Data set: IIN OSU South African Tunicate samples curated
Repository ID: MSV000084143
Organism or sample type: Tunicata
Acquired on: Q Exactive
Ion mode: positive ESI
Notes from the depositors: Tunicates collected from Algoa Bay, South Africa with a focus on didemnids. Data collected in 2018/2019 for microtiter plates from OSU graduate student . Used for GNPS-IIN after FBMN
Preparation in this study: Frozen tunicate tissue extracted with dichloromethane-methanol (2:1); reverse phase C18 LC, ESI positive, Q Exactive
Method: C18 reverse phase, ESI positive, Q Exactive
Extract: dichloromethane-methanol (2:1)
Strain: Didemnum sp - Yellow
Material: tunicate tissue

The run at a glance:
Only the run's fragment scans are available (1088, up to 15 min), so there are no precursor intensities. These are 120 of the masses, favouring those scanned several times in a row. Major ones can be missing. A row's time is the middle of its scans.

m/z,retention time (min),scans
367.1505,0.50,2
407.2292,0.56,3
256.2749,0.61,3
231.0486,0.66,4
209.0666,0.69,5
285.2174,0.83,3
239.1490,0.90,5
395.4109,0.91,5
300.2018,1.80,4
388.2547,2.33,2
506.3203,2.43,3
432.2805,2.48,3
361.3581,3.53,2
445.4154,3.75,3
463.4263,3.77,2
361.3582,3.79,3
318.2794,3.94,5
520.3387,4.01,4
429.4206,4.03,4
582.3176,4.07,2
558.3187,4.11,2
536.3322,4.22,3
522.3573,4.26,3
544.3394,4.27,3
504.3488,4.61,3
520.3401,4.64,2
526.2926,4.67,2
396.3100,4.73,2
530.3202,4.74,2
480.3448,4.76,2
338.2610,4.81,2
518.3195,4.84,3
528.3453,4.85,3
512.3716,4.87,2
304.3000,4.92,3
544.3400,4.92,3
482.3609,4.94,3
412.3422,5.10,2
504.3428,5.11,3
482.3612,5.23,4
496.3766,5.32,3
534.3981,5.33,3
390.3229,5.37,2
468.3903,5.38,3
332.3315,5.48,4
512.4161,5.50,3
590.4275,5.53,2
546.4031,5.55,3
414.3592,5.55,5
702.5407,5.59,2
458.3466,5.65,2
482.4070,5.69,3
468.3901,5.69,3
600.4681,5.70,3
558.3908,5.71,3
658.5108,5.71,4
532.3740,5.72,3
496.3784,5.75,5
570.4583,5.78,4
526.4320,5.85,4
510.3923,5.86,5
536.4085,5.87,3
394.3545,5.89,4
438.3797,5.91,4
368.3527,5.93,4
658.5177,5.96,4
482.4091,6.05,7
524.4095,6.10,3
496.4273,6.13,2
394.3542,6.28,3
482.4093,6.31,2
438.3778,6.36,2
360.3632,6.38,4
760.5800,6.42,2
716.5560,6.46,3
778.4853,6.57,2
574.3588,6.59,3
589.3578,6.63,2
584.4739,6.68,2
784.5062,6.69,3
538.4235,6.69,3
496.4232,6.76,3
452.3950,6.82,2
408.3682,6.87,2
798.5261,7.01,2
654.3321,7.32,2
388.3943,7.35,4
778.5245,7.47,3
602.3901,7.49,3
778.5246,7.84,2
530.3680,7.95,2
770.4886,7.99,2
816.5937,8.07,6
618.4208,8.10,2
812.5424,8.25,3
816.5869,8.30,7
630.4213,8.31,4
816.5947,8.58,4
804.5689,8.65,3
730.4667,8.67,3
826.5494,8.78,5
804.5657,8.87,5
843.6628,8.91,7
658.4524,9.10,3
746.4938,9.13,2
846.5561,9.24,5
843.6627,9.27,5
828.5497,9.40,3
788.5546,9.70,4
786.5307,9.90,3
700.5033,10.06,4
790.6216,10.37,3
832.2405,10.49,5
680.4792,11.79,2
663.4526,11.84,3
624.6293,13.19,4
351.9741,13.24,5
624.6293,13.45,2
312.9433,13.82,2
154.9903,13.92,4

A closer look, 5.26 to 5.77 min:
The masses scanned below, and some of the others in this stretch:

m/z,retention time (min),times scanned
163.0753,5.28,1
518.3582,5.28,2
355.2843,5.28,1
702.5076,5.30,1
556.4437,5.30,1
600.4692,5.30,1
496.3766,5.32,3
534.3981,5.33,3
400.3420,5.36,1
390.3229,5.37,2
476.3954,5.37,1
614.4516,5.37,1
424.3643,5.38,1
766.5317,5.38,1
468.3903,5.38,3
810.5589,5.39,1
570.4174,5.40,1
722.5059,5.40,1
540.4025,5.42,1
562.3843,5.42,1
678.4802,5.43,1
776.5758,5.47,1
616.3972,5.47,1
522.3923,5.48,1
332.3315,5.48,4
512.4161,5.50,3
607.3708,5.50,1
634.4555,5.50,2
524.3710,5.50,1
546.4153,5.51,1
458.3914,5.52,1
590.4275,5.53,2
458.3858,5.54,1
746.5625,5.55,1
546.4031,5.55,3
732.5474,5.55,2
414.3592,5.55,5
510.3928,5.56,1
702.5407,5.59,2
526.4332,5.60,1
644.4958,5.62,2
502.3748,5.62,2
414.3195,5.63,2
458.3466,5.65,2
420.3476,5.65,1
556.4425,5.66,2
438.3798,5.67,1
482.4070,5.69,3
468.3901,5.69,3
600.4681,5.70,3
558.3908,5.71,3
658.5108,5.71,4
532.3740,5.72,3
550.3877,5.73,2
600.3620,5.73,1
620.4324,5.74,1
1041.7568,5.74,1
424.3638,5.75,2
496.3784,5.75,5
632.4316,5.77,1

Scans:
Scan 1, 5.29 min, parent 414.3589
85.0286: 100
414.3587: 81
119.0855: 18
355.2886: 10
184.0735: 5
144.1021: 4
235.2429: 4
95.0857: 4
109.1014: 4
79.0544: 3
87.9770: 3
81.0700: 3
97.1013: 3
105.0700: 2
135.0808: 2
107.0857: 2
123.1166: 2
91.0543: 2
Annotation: Composition C24H48NO4+; not identified further.

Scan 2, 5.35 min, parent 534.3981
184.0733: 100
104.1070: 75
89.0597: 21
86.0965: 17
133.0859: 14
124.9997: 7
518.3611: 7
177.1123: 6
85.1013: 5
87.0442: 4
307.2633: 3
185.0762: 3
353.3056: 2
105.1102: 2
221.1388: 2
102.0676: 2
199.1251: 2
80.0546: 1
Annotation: Low-mass fragments fit 133.0859 C6H13O3+, 104.1070 C5H14NO+, 89.0597 C4H9O2+, 86.0965 C5H12N+. Possible markers: 104.1070 (choline), 89.0597 (polyethylene glycol unit).

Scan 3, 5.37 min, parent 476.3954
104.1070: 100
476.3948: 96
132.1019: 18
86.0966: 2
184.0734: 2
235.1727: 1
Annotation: Low-mass fragments fit 132.1019 C6H14NO2+, 104.1070 C5H14NO+. Possible markers: 104.1070 (choline). Formula candidates: C26H54NO6+ 0.77.

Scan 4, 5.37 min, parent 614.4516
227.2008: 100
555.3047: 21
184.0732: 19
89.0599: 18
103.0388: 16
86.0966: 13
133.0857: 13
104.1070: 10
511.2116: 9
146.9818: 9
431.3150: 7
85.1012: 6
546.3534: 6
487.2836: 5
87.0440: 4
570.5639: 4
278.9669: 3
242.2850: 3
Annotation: Low-mass fragments fit 133.0857 C6H13O3+, 104.1070 C5H14NO+, 103.0388 C4H7O3+, 89.0599 C4H9O2+, 86.0966 C5H12N+. Possible markers: 89.0599 (polyethylene glycol unit).

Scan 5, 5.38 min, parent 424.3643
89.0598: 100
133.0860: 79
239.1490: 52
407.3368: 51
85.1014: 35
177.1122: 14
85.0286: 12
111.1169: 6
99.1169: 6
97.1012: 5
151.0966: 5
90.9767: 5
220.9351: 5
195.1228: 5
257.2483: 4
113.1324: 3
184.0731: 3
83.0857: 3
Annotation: Neutral losses: NH3 to 407.3368. Likely Laureth-5, CCCCCCCCCCCCOCCOCCOCCOCCOCCO or a close isomer (C22H46O6, [M+NH4]+).

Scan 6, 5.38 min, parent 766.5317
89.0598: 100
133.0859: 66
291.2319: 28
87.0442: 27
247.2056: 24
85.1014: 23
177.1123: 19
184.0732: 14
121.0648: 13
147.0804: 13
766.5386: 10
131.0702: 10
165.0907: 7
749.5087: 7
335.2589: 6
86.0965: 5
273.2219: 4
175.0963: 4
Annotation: Tentatively CCCCCCCCCc1ccc(OCCOCCOCCOCCOCCOCCOCCOCCOCCOCCOCCOCCO)cc1 or a related isomer (C39H72O13, [M+NH4]+).
Structure candidates for C39H72O13 [M+NH4]+, most likely first: CCCCCCCCCc1ccc(OCCOCCOCCOCCOCCOCCOCCOCCOCCOCCOCCOCCO)cc1 0.33 | CCCCCCC(C)(C)c1ccc(OCCOCCOCCOCCOCCOCCOCCOCCOCCOCCOCCOCCO)cc1 0.04 | not listed 0.63

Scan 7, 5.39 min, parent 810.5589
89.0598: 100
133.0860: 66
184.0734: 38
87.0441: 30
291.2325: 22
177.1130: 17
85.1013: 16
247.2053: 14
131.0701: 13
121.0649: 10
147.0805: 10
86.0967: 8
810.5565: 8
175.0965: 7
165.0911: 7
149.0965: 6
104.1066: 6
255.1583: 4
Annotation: Low-mass fragments fit 133.0860 C6H13O3+, 131.0701 C6H11O3+, 89.0598 C4H9O2+, 87.0441 C4H7O2+, 85.1013 C6H13+. Possible markers: 133.0860 (polyethylene glycol unit), 89.0598 (polyethylene glycol unit).

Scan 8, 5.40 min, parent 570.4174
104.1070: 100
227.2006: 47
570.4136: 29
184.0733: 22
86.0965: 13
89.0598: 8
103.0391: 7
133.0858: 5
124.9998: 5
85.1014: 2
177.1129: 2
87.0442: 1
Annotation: Low-mass fragments fit 133.0858 C6H13O3+, 104.1070 C5H14NO+, 103.0391 C4H7O3+, 89.0598 C4H9O2+, 86.0965 C5H12N+. Possible markers: 104.1070 (choline). Formula candidates: C35H56NO5+ 0.45.

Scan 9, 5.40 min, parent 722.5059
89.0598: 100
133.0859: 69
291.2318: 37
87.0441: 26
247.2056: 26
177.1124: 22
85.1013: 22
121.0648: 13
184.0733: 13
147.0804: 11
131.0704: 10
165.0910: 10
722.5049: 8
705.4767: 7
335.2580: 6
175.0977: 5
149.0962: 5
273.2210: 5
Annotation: Tentatively CCCCCCCCCc1ccc(OCCOCCOCCOCCOCCOCCOCCOCCOCCOCCOCCO)cc1 or a related isomer (C37H68O12, [M+NH4]+).
Structure candidates for C37H68O12 [M+NH4]+, most likely first: CCCCCCCCCc1ccc(OCCOCCOCCOCCOCCOCCOCCOCCOCCOCCOCCO)cc1 0.37 | CCCCCCC(C)(C)c1ccc(OCCOCCOCCOCCOCCOCCOCCOCCOCCOCCOCCO)cc1 0.11 | CCC(C)CCC(CC)c1ccc(OCCOCCOCCOCCOCCOCCOCCOCCOCCOCCOCCO)cc1 0.06 | not listed 0.46

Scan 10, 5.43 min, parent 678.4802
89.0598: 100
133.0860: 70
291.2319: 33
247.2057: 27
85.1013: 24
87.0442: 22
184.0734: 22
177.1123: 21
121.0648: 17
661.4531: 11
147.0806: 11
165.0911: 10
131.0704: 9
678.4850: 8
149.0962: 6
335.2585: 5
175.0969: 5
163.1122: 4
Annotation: Neutral losses: NH3 to 661.4531. Tentatively CCCCCCCCCc1ccc(OCCOCCOCCOCCOCCOCCOCCOCCOCCOCCO)cc1 or a related isomer (C35H64O11, [M+NH4]+).
Structure candidates for C35H64O11 [M+NH4]+, most likely first: CCCCCCCCCc1ccc(OCCOCCOCCOCCOCCOCCOCCOCCOCCOCCO)cc1 0.18 | CCCCCCC(C)(C)c1ccc(OCCOCCOCCOCCOCCOCCOCCOCCOCCOCCO)cc1 0.14 | CC(C)CC(C)CC(C)c1ccc(OCCOCCOCCOCCOCCOCCOCCOCCOCCOCCO)cc1 0.06 | not listed 0.62

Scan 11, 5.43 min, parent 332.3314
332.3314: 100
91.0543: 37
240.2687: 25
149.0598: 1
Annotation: Tentatively Benzyl-dimethyl-tetradecylammonium, CCCCCCCCCCCCCC[N+](C)(C)Cc1ccccc1 or a related isomer (C23H42N, [M]+). Class: Benzene and substituted derivatives.

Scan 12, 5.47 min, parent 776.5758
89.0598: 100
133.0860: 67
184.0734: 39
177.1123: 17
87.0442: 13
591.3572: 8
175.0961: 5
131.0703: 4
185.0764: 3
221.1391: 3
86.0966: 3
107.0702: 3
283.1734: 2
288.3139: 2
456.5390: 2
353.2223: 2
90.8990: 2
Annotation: Low-mass fragments fit 133.0860 C6H13O3+, 89.0598 C4H9O2+, 87.0442 C4H7O2+. Possible markers: 133.0860 (polyethylene glycol unit), 89.0598 (polyethylene glycol unit).

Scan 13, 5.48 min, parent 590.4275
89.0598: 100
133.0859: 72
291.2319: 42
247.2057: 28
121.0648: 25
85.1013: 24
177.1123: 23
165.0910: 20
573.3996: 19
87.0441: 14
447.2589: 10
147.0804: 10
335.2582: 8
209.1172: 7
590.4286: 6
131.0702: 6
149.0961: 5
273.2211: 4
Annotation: Neutral losses: NH3 to 573.3996. Tentatively CCCCCCCCCc1ccc(OCCOCCOCCOCCOCCOCCOCCOCCO)cc1 or a related isomer (C31H56O9, [M+NH4]+). Class: Phenol ethers.
Structure candidates for C31H56O9 [M+NH4]+, most likely first: CCCCCCCCCc1ccc(OCCOCCOCCOCCOCCOCCOCCOCCO)cc1 0.30 | CCCCCCC(C)(C)c1ccc(OCCOCCOCCOCCOCCOCCOCCOCCO)cc1 0.20 | not listed 0.50

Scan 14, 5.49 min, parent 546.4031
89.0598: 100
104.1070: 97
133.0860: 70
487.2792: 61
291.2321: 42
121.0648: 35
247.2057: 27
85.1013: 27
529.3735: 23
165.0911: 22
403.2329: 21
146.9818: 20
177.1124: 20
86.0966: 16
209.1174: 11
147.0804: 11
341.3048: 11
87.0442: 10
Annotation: Tentative composition C29H56NO8+.

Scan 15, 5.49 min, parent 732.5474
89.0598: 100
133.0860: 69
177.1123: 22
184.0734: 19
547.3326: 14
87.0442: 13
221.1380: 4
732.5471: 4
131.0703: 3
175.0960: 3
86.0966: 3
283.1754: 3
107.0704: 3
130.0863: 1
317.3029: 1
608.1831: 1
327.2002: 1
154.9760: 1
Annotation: Tentatively CCCCCCCCCCCCOCCOCCOCCOCCOCCOCCOCCOCCOCCOCCOCCOCCO or a related isomer (C36H74O13, [M+NH4]+).

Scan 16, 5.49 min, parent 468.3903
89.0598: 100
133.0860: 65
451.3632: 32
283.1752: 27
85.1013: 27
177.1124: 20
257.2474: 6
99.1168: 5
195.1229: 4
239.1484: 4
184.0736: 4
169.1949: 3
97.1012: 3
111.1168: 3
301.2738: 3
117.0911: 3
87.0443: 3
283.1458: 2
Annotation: Neutral losses: NH3 to 451.3632. Ion C24H54NO7+, likely [M+NH4]+ of C24H50O7; structure open. Class: Organooxygen compounds.
Structure candidates for C24H50O7 [M+NH4]+, most likely first: Hexaethylene glycol monododecyl ether, CCCCCCCCCCCCOCCOCCOCCOCCOCCOCCO 0.38 | CCCCCCCCCCC(C)OCCOCCOCCOCCOCCOCCO (in silico) 0.05 | not listed 0.57

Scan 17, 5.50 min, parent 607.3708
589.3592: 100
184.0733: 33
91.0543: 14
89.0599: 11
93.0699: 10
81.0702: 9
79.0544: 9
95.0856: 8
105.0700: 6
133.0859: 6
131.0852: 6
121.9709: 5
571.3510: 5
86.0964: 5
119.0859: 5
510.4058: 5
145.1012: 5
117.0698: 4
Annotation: Neutral losses: H2O to 589.3592. Low-mass fragments fit 93.0699 C7H9+, 91.0543 C7H7+, 89.0599 C4H9O2+, 81.0702 C6H9+, 79.0544 C6H7+. Formula candidates: C31H51N4O8+ 0.62; C34H52N2NaO6+ 0.28; C30H56ClN2O8+ 0.09. The first would be C31H50N4O8 as [M+H]+.

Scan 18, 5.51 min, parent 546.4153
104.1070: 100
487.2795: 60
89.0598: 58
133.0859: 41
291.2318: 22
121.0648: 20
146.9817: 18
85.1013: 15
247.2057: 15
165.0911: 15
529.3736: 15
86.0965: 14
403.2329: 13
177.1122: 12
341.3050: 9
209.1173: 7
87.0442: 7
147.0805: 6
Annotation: Low-mass fragments fit 133.0859 C6H13O3+, 121.0648 C8H9O+, 104.1070 C5H14NO+, 89.0598 C4H9O2+, 85.1013 C6H13+. Possible markers: 133.0859 (polyethylene glycol unit), 104.1070 (choline), 89.0598 (polyethylene glycol unit).

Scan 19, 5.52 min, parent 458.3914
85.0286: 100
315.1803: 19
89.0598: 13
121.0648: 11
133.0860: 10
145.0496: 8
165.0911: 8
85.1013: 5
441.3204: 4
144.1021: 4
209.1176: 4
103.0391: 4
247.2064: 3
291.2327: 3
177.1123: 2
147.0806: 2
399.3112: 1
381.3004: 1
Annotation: Low-mass fragments fit 145.0496 C6H9O4+, 133.0860 C6H13O3+, 121.0648 C8H9O+, 89.0598 C4H9O2+, 85.0286 C4H5O2+.

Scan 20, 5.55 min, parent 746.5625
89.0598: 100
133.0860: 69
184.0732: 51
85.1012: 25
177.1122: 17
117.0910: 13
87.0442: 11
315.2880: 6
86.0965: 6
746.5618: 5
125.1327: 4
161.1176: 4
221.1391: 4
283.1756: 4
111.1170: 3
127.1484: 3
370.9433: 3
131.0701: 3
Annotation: Low-mass fragments fit 133.0860 C6H13O3+, 117.0910 C6H13O2+, 89.0598 C4H9O2+, 87.0442 C4H7O2+, 85.1012 C6H13+. Possible markers: 133.0860 (polyethylene glycol unit), 89.0598 (polyethylene glycol unit).

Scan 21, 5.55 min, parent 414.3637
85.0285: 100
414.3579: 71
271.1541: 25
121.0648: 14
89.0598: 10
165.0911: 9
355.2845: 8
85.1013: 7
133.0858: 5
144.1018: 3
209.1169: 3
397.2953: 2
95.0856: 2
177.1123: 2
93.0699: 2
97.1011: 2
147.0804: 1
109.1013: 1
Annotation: Low-mass fragments fit 121.0648 C8H9O+, 89.0598 C4H9O2+, 85.1013 C6H13+, 85.0285 C4H5O2+.

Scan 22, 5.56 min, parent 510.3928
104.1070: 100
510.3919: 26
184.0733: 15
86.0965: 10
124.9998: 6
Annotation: Probably LPC O-18:0, C26H56NO6P, as [M+H]+.

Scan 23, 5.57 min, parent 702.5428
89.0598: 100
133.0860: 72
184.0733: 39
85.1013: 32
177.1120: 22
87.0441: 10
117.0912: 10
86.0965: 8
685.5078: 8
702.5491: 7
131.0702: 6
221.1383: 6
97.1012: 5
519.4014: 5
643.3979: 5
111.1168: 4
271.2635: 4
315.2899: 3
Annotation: Low-mass fragments fit 133.0860 C6H13O3+, 117.0912 C6H13O2+, 89.0598 C4H9O2+, 87.0441 C4H7O2+, 85.1013 C6H13+. Possible markers: 133.0860 (polyethylene glycol unit), 89.0598 (polyethylene glycol unit).

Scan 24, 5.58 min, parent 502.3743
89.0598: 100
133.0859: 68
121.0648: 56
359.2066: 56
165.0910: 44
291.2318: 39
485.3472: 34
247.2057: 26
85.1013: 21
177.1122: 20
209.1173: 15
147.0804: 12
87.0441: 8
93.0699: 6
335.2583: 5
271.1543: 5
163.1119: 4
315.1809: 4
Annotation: Neutral losses: NH3 to 485.3472. Ion C27H52NO7+, likely [M+NH4]+ of C27H48O7; structure open.
Structure candidates for C27H48O7 [M+NH4]+, most likely first: CCCCCCC(C)(C)c1ccc(OCCOCCOCCOCCOCCOCCO)cc1 0.21 | CCCCCCCCCc1ccc(OCCOCCOCCOCCOCCOCCO)cc1 0.14 | not listed 0.65

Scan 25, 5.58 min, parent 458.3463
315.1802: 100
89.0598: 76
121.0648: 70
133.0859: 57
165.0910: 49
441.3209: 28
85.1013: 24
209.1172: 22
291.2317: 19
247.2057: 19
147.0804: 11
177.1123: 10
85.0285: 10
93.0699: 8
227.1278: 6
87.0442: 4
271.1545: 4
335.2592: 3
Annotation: Neutral losses: NH3 to 441.3209. Ion C25H48NO6+, likely [M+NH4]+ of C25H44O6; structure open.
Structure candidates for C25H44O6 [M+NH4]+, most likely first: CCCCCCC(C)(C)c1ccc(OCCOCCOCCOCCOCCO)cc1 0.28 | CCCCCCCCCc1ccc(OCCOCCOCCOCCOCCO)cc1 0.14 | not listed 0.58

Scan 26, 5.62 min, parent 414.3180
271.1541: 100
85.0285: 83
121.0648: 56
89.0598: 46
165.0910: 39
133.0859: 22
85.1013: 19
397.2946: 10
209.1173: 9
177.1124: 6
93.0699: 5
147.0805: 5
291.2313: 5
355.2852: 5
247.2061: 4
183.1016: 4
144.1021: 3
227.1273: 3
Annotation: Low-mass fragments fit 133.0859 C6H13O3+, 121.0648 C8H9O+, 89.0598 C4H9O2+, 85.1013 C6H13+, 85.0285 C4H5O2+. Possible markers: 133.0859 (polyethylene glycol unit), 89.0598 (polyethylene glycol unit).

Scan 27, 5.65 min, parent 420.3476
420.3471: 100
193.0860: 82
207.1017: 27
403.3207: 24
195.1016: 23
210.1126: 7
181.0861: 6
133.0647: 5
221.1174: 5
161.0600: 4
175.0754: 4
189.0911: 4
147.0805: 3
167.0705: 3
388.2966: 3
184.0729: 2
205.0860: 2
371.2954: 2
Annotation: Composition C26H46NO3+; not identified further.

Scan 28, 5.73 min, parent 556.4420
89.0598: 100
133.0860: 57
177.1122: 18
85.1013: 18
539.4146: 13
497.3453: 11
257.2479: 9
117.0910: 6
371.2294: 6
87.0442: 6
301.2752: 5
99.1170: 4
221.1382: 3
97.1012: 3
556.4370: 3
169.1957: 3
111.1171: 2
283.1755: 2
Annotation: Neutral losses: NH3 to 539.4146. Tentatively Octaethylene glycol monododecyl ether, CCCCCCCCCCCCOCCOCCOCCOCCOCCOCCOCCOCCO or a related isomer (C28H58O9, [M+NH4]+).

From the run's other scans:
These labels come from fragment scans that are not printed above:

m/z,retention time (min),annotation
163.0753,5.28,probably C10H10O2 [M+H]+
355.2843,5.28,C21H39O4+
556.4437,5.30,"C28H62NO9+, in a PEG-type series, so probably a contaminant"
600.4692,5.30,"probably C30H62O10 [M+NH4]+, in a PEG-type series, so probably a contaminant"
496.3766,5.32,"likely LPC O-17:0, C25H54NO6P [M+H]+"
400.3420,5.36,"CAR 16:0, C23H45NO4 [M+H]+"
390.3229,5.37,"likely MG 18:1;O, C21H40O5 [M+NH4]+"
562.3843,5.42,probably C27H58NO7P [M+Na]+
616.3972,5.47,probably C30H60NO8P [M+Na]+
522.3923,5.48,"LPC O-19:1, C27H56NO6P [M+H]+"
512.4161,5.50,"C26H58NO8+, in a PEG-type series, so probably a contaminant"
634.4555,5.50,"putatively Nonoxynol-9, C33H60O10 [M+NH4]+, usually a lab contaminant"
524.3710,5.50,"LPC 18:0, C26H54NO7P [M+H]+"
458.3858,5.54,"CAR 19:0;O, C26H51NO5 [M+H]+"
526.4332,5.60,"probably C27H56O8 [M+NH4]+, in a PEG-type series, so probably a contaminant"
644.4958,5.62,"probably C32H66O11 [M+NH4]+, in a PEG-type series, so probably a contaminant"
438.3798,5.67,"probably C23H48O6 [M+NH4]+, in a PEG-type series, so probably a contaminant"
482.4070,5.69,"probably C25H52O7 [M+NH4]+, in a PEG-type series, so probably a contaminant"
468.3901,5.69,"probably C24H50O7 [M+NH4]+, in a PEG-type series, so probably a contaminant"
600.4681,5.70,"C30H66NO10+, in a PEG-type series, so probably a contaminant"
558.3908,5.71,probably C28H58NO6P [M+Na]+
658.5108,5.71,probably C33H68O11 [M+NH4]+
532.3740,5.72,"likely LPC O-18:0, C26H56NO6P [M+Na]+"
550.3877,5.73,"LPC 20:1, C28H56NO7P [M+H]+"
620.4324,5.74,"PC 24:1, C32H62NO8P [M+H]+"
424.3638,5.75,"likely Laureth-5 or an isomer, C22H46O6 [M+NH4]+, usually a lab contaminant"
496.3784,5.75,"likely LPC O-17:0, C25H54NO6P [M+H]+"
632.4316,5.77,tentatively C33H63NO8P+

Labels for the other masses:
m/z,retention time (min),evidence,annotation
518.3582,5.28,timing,probably [M+Na]+ of the molecule that gives 496.3766 (likely LPC O-17:0)
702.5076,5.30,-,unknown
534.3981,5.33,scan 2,unknown
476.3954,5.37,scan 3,unknown
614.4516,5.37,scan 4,unknown
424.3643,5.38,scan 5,"likely Laureth-5 or an isomer, C22H46O6 [M+NH4]+, usually a lab contaminant"
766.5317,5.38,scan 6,"tentatively CCCCCCCCCc1ccc(OCCOCCOCCOCCOCCOCCOCCOCCOCCOCCOCCOCCO)cc1 or an isomer, C39H72O13 [M+NH4]+, usually a lab contaminant"
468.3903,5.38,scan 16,"probably C24H50O7 [M+NH4]+, in a PEG-type series, so probably a contaminant"
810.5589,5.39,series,"likely an ethoxylated polymer, in a series 44.026 Da apart in neutral mass"
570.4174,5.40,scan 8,unknown
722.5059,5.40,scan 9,"tentatively CCCCCCCCCc1ccc(OCCOCCOCCOCCOCCOCCOCCOCCOCCOCCOCCO)cc1 or an isomer, C37H68O12 [M+NH4]+, usually a lab contaminant"
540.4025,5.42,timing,probably [M+H]+ of the molecule that gives 562.3843 (C27H58NO7P)
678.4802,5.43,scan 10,"tentatively CCCCCCCCCc1ccc(OCCOCCOCCOCCOCCOCCOCCOCCOCCOCCO)cc1 or an isomer, C35H64O11 [M+NH4]+, usually a lab contaminant"
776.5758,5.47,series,"likely an ethoxylated polymer, in a series 44.026 Da apart in neutral mass"
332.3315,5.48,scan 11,"tentatively Benzyl-dimethyl-tetradecylammonium or an isomer, C23H42N [M]+, usually a lab contaminant"
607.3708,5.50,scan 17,unknown
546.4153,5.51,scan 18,unknown
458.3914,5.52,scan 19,unknown
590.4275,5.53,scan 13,"tentatively CCCCCCCCCc1ccc(OCCOCCOCCOCCOCCOCCOCCOCCO)cc1 or an isomer, C31H56O9 [M+NH4]+, usually a lab contaminant"
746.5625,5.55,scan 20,unknown
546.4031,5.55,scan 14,"tentatively C29H56NO8+, in a PEG-type series, so probably a contaminant"
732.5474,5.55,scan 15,"tentatively CCCCCCCCCCCCOCCOCCOCCOCCOCCOCCOCCOCCOCCOCCOCCOCCO or an isomer, C36H74O13 [M+NH4]+, usually a lab contaminant"
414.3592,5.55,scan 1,C24H48NO4+
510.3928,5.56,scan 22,"likely LPC O-18:0, C26H56NO6P [M+H]+"
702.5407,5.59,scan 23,unknown
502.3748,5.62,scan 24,probably C27H48O7 [M+NH4]+
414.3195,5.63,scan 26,unknown
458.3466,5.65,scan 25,probably C25H44O6 [M+NH4]+
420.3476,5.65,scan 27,C26H46NO3+
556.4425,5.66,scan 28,"tentatively Octaethylene glycol monododecyl ether or an isomer, C28H58O9 [M+NH4]+, usually a lab contaminant"
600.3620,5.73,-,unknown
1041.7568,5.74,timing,probably [2M+Na]+ of the molecule that gives 532.3740 (likely LPC O-18:0)

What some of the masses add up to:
- At 5.32 min, 2 masses probably come from one molecule, likely LPC O-17:0 (C25H54NO6P): 496.3766 [M+H]+ and 518.3582 [M+Na]+.
- At 5.42 min, 2 masses probably come from one molecule, C27H58NO7P: 562.3843 [M+Na]+ and 540.4025 [M+H]+.
- At 5.72 min, 2 masses probably come from one molecule, likely LPC O-18:0 (C26H56NO6P): 532.3740 [M+Na]+ and 1041.7568 [2M+Na]+.